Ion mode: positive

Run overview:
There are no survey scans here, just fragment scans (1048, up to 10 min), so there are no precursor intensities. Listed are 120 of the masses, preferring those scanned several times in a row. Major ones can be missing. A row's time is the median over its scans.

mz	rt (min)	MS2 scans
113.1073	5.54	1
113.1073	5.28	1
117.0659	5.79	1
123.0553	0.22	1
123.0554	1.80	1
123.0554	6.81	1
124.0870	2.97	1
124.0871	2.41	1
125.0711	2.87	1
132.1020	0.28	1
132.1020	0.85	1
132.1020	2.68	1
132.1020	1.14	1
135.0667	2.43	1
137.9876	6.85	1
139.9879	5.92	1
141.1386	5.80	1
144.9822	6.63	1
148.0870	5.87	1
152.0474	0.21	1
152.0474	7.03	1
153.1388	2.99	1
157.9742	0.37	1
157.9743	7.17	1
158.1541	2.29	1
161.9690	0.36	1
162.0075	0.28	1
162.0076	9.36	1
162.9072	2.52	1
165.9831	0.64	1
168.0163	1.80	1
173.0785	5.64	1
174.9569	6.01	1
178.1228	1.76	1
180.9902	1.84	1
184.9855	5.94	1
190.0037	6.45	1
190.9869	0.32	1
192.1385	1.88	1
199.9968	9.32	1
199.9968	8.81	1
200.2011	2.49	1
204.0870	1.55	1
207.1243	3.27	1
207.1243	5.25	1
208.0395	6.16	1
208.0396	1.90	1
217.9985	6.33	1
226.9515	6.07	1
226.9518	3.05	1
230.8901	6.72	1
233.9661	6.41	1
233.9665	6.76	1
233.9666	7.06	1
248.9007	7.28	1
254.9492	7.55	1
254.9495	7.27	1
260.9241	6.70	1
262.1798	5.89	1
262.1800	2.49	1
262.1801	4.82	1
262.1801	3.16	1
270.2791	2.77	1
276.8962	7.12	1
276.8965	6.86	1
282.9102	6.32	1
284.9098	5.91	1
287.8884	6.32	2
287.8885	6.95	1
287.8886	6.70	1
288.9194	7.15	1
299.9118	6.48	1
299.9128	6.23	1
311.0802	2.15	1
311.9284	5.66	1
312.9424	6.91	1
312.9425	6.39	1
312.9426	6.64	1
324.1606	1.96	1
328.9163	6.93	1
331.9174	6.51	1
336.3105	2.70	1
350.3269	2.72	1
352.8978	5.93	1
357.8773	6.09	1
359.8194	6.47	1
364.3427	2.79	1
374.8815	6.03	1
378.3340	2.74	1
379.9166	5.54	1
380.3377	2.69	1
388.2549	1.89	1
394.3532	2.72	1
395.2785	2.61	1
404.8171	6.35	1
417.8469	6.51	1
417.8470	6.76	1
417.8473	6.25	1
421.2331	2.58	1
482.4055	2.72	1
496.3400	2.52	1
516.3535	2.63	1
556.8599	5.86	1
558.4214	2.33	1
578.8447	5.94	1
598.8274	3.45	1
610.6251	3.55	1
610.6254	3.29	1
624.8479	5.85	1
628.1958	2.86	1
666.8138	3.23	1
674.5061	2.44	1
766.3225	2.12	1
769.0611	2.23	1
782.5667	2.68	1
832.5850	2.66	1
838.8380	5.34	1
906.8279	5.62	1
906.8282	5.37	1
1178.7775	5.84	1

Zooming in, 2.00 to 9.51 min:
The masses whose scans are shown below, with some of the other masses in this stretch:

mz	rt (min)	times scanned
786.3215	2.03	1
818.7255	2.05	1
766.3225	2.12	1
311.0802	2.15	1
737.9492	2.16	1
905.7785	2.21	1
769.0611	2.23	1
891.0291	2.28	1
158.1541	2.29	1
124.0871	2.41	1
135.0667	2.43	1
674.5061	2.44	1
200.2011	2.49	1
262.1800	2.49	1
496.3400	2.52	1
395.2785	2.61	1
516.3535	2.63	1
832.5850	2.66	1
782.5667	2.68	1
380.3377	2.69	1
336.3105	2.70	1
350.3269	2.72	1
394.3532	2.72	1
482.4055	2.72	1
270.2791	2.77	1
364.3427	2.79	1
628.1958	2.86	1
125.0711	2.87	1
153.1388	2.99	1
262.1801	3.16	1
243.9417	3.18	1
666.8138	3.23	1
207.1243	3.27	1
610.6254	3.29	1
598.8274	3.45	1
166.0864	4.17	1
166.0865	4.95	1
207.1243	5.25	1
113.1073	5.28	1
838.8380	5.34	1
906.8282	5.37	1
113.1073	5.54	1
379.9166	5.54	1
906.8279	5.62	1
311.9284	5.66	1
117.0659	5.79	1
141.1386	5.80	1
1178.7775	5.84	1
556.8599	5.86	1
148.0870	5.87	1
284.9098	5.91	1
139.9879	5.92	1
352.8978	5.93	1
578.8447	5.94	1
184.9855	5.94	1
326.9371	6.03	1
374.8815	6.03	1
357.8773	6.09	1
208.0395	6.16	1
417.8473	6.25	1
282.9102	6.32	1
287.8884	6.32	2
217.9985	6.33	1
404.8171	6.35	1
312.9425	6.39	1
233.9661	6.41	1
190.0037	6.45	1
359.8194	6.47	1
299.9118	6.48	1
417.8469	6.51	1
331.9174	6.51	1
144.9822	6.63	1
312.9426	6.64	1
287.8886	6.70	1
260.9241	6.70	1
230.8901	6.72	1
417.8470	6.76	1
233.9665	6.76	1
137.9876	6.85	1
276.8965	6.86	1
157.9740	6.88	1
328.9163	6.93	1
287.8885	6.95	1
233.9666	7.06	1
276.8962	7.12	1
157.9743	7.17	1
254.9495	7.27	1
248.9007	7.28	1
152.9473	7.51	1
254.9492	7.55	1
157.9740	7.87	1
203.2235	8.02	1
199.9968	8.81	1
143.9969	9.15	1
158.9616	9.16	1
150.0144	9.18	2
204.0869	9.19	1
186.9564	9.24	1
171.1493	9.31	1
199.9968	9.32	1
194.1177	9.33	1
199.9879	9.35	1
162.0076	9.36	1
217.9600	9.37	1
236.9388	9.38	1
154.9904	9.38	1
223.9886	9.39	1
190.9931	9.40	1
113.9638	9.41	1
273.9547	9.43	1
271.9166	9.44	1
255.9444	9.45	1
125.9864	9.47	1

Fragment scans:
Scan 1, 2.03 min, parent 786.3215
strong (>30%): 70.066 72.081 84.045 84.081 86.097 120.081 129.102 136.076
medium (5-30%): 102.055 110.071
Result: No confident match or formula.

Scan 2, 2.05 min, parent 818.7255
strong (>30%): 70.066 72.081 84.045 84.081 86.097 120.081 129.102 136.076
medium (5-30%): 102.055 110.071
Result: Unknown.

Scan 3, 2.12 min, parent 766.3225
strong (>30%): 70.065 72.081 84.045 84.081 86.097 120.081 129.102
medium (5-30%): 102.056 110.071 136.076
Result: No annotation.

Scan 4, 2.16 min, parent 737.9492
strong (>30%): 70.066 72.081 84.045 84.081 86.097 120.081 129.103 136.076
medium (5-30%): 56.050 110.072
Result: Not annotated.

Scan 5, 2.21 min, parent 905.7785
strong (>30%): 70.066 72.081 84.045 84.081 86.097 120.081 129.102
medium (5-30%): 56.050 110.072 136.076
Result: Unassigned.

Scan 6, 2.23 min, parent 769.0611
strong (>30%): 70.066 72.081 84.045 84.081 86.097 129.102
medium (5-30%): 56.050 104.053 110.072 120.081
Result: Unassigned.

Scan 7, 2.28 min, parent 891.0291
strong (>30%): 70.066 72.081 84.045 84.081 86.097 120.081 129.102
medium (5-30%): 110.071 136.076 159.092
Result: Unassigned.

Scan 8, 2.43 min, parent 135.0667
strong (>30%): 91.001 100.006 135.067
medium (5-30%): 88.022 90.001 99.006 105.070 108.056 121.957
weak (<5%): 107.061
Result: Tentative composition C6H7N4+.

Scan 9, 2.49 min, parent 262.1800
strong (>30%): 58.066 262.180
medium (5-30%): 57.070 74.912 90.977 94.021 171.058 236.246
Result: Tentative composition C16H24NO2+. This scan alone may not settle the call. (p = 0.87).
Annotated peaks:
  262.180 precursor
  58.066 C3H8N+
  57.070 C4H9+

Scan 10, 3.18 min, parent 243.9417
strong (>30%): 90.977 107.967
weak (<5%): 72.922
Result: Likely inorganic or metal-containing ion. (p = 0.65)

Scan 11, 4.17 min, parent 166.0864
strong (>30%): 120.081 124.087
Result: Tentatively Phenylalanine, NC(Cc1ccccc1)C(=O)O or a related isomer (C9H11NO2, [M+H]+). (p = 0.68).
Candidates for C9H11NO2 [M+H]+, with the chance of each:
  0.45 Phenylalanine, NC(Cc1ccccc1)C(=O)O
  0.55 not listed
Annotated peaks:
  120.081 C8H10N+ (loss of CH2O2)

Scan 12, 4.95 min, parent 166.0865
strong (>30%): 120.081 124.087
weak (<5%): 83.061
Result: Tentatively Phenylalanine, NC(Cc1ccccc1)C(=O)O or a related isomer (C9H11NO2, [M+H]+). (p = 0.69). Likely class: Carboxylic acids and derivatives.
Candidates for C9H11NO2 [M+H]+, with the chance of each:
  0.45 Phenylalanine, NC(Cc1ccccc1)C(=O)O
  0.55 not listed
Annotated peaks:
  120.081 C8H10N+ (loss of CH2O2)

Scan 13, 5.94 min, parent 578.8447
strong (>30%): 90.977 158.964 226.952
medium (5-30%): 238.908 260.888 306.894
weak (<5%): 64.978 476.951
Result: Likely inorganic or metal-containing ion. (p = 0.80)

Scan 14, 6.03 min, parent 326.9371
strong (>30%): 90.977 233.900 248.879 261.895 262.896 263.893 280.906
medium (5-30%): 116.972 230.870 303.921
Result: Likely inorganic or metal-containing ion. (p = 0.80)

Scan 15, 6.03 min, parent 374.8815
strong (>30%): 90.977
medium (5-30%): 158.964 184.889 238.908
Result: Likely inorganic or metal-containing ion. (p = 0.80)

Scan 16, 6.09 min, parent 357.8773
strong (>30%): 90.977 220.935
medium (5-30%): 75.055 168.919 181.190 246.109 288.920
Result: Likely inorganic or metal-containing ion. (p = 0.80)

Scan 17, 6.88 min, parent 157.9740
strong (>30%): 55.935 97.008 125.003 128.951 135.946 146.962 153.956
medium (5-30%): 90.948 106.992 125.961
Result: Likely inorganic or metal-containing ion. (p = 0.80)

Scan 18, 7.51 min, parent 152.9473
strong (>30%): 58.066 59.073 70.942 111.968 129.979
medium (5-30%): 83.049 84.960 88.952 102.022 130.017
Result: No annotation.

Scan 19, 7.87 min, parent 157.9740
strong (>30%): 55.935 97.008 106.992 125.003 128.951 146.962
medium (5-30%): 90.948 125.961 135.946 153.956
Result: Likely inorganic or metal-containing ion. (p = 0.80)

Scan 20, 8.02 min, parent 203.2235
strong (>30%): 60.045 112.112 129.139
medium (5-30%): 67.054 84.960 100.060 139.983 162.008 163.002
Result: Spermine, NCCCNCCCCNCCCN or a close isomer (C10H26N4, [M+H]+). Much of the strong signal is not assigned to this ion.

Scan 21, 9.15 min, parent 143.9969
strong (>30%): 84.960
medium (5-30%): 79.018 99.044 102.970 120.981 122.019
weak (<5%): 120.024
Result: Likely inorganic or metal-containing ion. (p = 0.80)

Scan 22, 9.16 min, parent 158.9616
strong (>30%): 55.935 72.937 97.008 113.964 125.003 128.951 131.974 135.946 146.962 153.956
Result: Likely salt cluster ion. (p = 0.80)

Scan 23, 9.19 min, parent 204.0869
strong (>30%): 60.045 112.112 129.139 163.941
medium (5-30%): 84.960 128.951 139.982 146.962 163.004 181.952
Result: Tentative composition C8H14NO5+. This spectrum alone may not be enough to confirm it. Much of the strong signal is not assigned to this ion.

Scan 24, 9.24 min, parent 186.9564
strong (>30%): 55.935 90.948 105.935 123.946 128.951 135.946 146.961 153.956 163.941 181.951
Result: Likely inorganic or metal-containing ion. (p = 0.80)

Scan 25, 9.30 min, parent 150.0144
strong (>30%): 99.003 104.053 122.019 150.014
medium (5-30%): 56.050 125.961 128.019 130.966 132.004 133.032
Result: Losses from the precursor: H2O to 132.004, CO to 122.019.

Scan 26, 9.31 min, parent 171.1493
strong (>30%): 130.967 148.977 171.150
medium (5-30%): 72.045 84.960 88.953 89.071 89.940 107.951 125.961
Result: Tentative composition C9H19N2O+. Much of the strong signal is not assigned to this ion.

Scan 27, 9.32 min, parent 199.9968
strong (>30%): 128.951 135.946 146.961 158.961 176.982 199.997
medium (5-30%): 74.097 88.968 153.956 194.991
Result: Likely inorganic or metal-containing ion. (p = 0.80)

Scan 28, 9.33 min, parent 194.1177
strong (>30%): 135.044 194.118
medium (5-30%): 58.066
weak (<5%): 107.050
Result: [M]+ of C11H16NO2; best candidate, uncertain: (4-carboxyphenyl)methyl-trimethylazanium, C[N+](C)(C)Cc1ccc(C(=O)O)cc1. (p = 0.58).
Candidates for C11H16NO2 [M]+, with the chance of each:
  0.58 (4-carboxyphenyl)methyl-trimethylazanium, C[N+](C)(C)Cc1ccc(C(=O)O)cc1
  0.06 (3-carboxyphenyl)methyl-trimethylazanium, C[N+](C)(C)Cc1cccc(C(=O)O)c1
  0.36 not listed
Annotated peaks:
  194.118 precursor
  135.044 C8H7O2+ (loss of C3H9N)
  107.050 C7H7O+ (loss of C4H9NO)
  58.066 C3H8N+

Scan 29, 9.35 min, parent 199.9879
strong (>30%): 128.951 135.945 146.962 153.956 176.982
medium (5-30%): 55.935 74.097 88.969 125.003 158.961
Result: Likely inorganic or metal-containing ion. (p = 0.80)

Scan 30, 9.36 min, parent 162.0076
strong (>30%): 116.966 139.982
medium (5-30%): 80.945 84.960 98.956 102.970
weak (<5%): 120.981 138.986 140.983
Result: Likely inorganic or metal-containing ion. (p = 0.80)

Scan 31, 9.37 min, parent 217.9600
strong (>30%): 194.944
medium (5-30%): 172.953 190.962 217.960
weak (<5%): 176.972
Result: Likely inorganic or metal-containing ion. This scan alone may not settle the call. (p = 0.78)

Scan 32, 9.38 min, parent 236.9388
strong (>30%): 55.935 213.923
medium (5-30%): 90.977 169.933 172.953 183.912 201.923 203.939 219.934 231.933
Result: Likely inorganic or metal-containing ion. (p = 0.80)

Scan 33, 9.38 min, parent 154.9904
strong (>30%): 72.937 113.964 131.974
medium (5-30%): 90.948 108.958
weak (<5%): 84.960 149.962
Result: Likely inorganic or metal-containing ion. (p = 0.80)

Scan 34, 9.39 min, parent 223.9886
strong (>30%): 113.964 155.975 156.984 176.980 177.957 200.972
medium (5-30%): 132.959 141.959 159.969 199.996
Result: Likely inorganic or metal-containing ion. (p = 0.80)

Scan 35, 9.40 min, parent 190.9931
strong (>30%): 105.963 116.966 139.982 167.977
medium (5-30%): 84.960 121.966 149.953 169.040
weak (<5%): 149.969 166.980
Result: Likely inorganic or metal-containing ion. (p = 0.80)

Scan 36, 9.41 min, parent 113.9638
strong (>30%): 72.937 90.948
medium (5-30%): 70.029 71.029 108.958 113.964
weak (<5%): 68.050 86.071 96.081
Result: Probably not a sample metabolite as such: iron adduct ion, FeC2H4NO+. (p = 0.97)

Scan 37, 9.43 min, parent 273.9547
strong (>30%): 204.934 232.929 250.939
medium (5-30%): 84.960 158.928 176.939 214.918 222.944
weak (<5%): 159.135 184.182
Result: Likely inorganic or metal-containing ion. (p = 0.80)

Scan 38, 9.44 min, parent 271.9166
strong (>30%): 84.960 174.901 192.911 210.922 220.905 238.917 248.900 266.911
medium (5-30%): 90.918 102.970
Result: Likely inorganic or metal-containing ion. (p = 0.80)

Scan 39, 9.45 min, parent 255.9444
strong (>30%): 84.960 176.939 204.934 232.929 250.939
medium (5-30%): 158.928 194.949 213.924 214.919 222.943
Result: Likely inorganic or metal-containing ion. (p = 0.80)

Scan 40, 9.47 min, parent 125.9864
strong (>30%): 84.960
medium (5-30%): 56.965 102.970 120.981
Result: Probably not a sample metabolite as such: calcium adduct ion, CaC3H4NO2+. (p = 0.65)

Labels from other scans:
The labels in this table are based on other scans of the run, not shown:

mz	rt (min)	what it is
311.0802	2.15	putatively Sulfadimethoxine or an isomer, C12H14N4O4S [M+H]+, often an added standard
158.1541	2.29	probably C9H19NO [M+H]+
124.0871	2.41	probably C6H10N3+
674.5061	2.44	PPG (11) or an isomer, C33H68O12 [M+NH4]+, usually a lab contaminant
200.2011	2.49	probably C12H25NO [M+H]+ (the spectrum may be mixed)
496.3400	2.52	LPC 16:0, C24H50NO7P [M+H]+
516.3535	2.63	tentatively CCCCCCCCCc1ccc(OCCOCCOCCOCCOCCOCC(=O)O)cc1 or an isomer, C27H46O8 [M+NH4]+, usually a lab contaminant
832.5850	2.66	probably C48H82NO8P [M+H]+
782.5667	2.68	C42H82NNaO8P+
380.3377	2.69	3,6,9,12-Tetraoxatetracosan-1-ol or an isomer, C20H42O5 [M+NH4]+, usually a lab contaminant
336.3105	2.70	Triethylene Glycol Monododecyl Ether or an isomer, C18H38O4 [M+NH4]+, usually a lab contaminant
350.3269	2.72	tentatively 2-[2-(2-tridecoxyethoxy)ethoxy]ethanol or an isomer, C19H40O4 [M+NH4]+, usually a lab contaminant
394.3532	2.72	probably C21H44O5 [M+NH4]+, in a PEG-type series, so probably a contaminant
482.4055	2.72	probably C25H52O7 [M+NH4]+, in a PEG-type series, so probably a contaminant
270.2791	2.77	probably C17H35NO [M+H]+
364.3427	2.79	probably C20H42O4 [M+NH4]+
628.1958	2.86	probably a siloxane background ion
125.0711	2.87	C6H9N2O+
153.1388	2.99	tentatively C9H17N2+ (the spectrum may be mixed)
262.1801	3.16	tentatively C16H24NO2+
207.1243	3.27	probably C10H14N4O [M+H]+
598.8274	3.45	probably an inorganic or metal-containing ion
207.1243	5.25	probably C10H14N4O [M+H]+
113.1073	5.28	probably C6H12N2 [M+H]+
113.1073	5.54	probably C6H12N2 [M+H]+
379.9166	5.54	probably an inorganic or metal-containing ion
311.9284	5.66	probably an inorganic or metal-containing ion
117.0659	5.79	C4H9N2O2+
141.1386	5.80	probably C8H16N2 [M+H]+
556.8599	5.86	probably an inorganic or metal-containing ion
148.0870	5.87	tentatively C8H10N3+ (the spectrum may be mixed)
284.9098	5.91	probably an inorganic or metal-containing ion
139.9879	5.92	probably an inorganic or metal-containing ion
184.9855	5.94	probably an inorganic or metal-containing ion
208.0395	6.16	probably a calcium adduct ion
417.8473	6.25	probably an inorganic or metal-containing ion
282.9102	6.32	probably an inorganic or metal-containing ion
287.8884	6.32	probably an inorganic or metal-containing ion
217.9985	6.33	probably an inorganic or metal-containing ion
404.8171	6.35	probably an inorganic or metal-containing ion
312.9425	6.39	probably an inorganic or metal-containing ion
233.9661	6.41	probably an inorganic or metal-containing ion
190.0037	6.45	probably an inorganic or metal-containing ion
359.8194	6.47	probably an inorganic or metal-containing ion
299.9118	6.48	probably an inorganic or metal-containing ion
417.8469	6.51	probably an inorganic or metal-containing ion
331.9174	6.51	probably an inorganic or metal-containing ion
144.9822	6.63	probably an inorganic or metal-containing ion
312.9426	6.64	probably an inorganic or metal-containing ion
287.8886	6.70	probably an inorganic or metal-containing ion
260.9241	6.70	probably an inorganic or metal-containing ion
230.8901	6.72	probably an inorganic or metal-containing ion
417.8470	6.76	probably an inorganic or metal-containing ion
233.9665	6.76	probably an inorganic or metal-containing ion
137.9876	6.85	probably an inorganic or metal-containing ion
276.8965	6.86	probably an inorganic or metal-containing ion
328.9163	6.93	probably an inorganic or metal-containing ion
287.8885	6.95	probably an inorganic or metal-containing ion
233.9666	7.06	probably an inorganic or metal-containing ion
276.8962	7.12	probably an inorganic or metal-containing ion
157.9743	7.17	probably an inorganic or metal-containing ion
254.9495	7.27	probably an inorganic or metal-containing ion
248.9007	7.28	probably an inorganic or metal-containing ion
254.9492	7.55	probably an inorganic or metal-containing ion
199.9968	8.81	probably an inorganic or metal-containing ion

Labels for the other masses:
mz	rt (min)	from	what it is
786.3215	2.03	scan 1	unassigned
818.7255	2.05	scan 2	unassigned
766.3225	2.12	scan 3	unassigned
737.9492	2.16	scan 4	unassigned
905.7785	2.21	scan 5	unassigned
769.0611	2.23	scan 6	unassigned
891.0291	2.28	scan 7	unassigned
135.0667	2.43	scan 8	tentatively C6H7N4+
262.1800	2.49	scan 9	tentatively C16H24NO2+
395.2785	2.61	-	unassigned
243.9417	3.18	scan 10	probably an inorganic or metal-containing ion
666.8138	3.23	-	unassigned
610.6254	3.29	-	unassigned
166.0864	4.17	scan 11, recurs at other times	tentatively Phenylalanine or an isomer, C9H11NO2 [M+H]+ (perhaps background, or a peak's tail)
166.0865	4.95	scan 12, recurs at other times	tentatively Phenylalanine or an isomer, C9H11NO2 [M+H]+ (perhaps background, or a peak's tail)
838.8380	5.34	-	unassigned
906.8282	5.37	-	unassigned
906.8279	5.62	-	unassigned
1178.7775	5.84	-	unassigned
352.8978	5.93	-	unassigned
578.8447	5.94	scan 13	probably an inorganic or metal-containing ion
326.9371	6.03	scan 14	probably an inorganic or metal-containing ion
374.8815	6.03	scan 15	probably an inorganic or metal-containing ion
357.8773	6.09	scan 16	probably an inorganic or metal-containing ion
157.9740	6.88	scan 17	probably an inorganic or metal-containing ion
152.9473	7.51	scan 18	unassigned
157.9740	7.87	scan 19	probably an inorganic or metal-containing ion
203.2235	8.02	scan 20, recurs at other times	likely Spermine or an isomer, C10H26N4 [M+H]+ (the spectrum may be mixed) (perhaps background, or a peak's tail)
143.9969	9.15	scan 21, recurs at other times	probably an inorganic or metal-containing ion (perhaps background, or a peak's tail)
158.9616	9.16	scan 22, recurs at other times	probably a salt cluster ion (perhaps background, or a peak's tail)
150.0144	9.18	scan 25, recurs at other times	unassigned (perhaps background, or a peak's tail)
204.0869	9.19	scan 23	tentatively C8H14NO5+ (the spectrum may be mixed)
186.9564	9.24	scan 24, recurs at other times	probably an inorganic or metal-containing ion (perhaps background, or a peak's tail)
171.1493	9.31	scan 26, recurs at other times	tentatively C9H19N2O+ (the spectrum may be mixed) (perhaps background, or a peak's tail)
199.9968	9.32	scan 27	probably an inorganic or metal-containing ion
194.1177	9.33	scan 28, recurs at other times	tentatively (4-carboxyphenyl)methyl-trimethylazanium, C11H16NO2 [M]+, usually a lab contaminant (perhaps background, or a peak's tail)
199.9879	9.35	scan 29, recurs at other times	probably an inorganic or metal-containing ion (perhaps background, or a peak's tail)
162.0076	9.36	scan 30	probably an inorganic or metal-containing ion
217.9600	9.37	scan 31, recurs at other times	probably an inorganic or metal-containing ion (perhaps background, or a peak's tail)
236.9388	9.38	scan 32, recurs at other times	probably an inorganic or metal-containing ion (perhaps background, or a peak's tail)
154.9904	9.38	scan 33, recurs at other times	probably an inorganic or metal-containing ion (perhaps background, or a peak's tail)
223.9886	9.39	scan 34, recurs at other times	probably an inorganic or metal-containing ion (perhaps background, or a peak's tail)
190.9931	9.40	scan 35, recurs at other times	probably an inorganic or metal-containing ion (perhaps background, or a peak's tail)
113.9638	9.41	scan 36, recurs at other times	probably an iron adduct ion (perhaps background, or a peak's tail)
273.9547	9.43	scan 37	probably an inorganic or metal-containing ion
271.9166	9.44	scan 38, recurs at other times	probably an inorganic or metal-containing ion (perhaps background, or a peak's tail)
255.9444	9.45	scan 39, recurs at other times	probably an inorganic or metal-containing ion (perhaps background, or a peak's tail)
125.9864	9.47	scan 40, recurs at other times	probably a calcium adduct ion (perhaps background, or a peak's tail)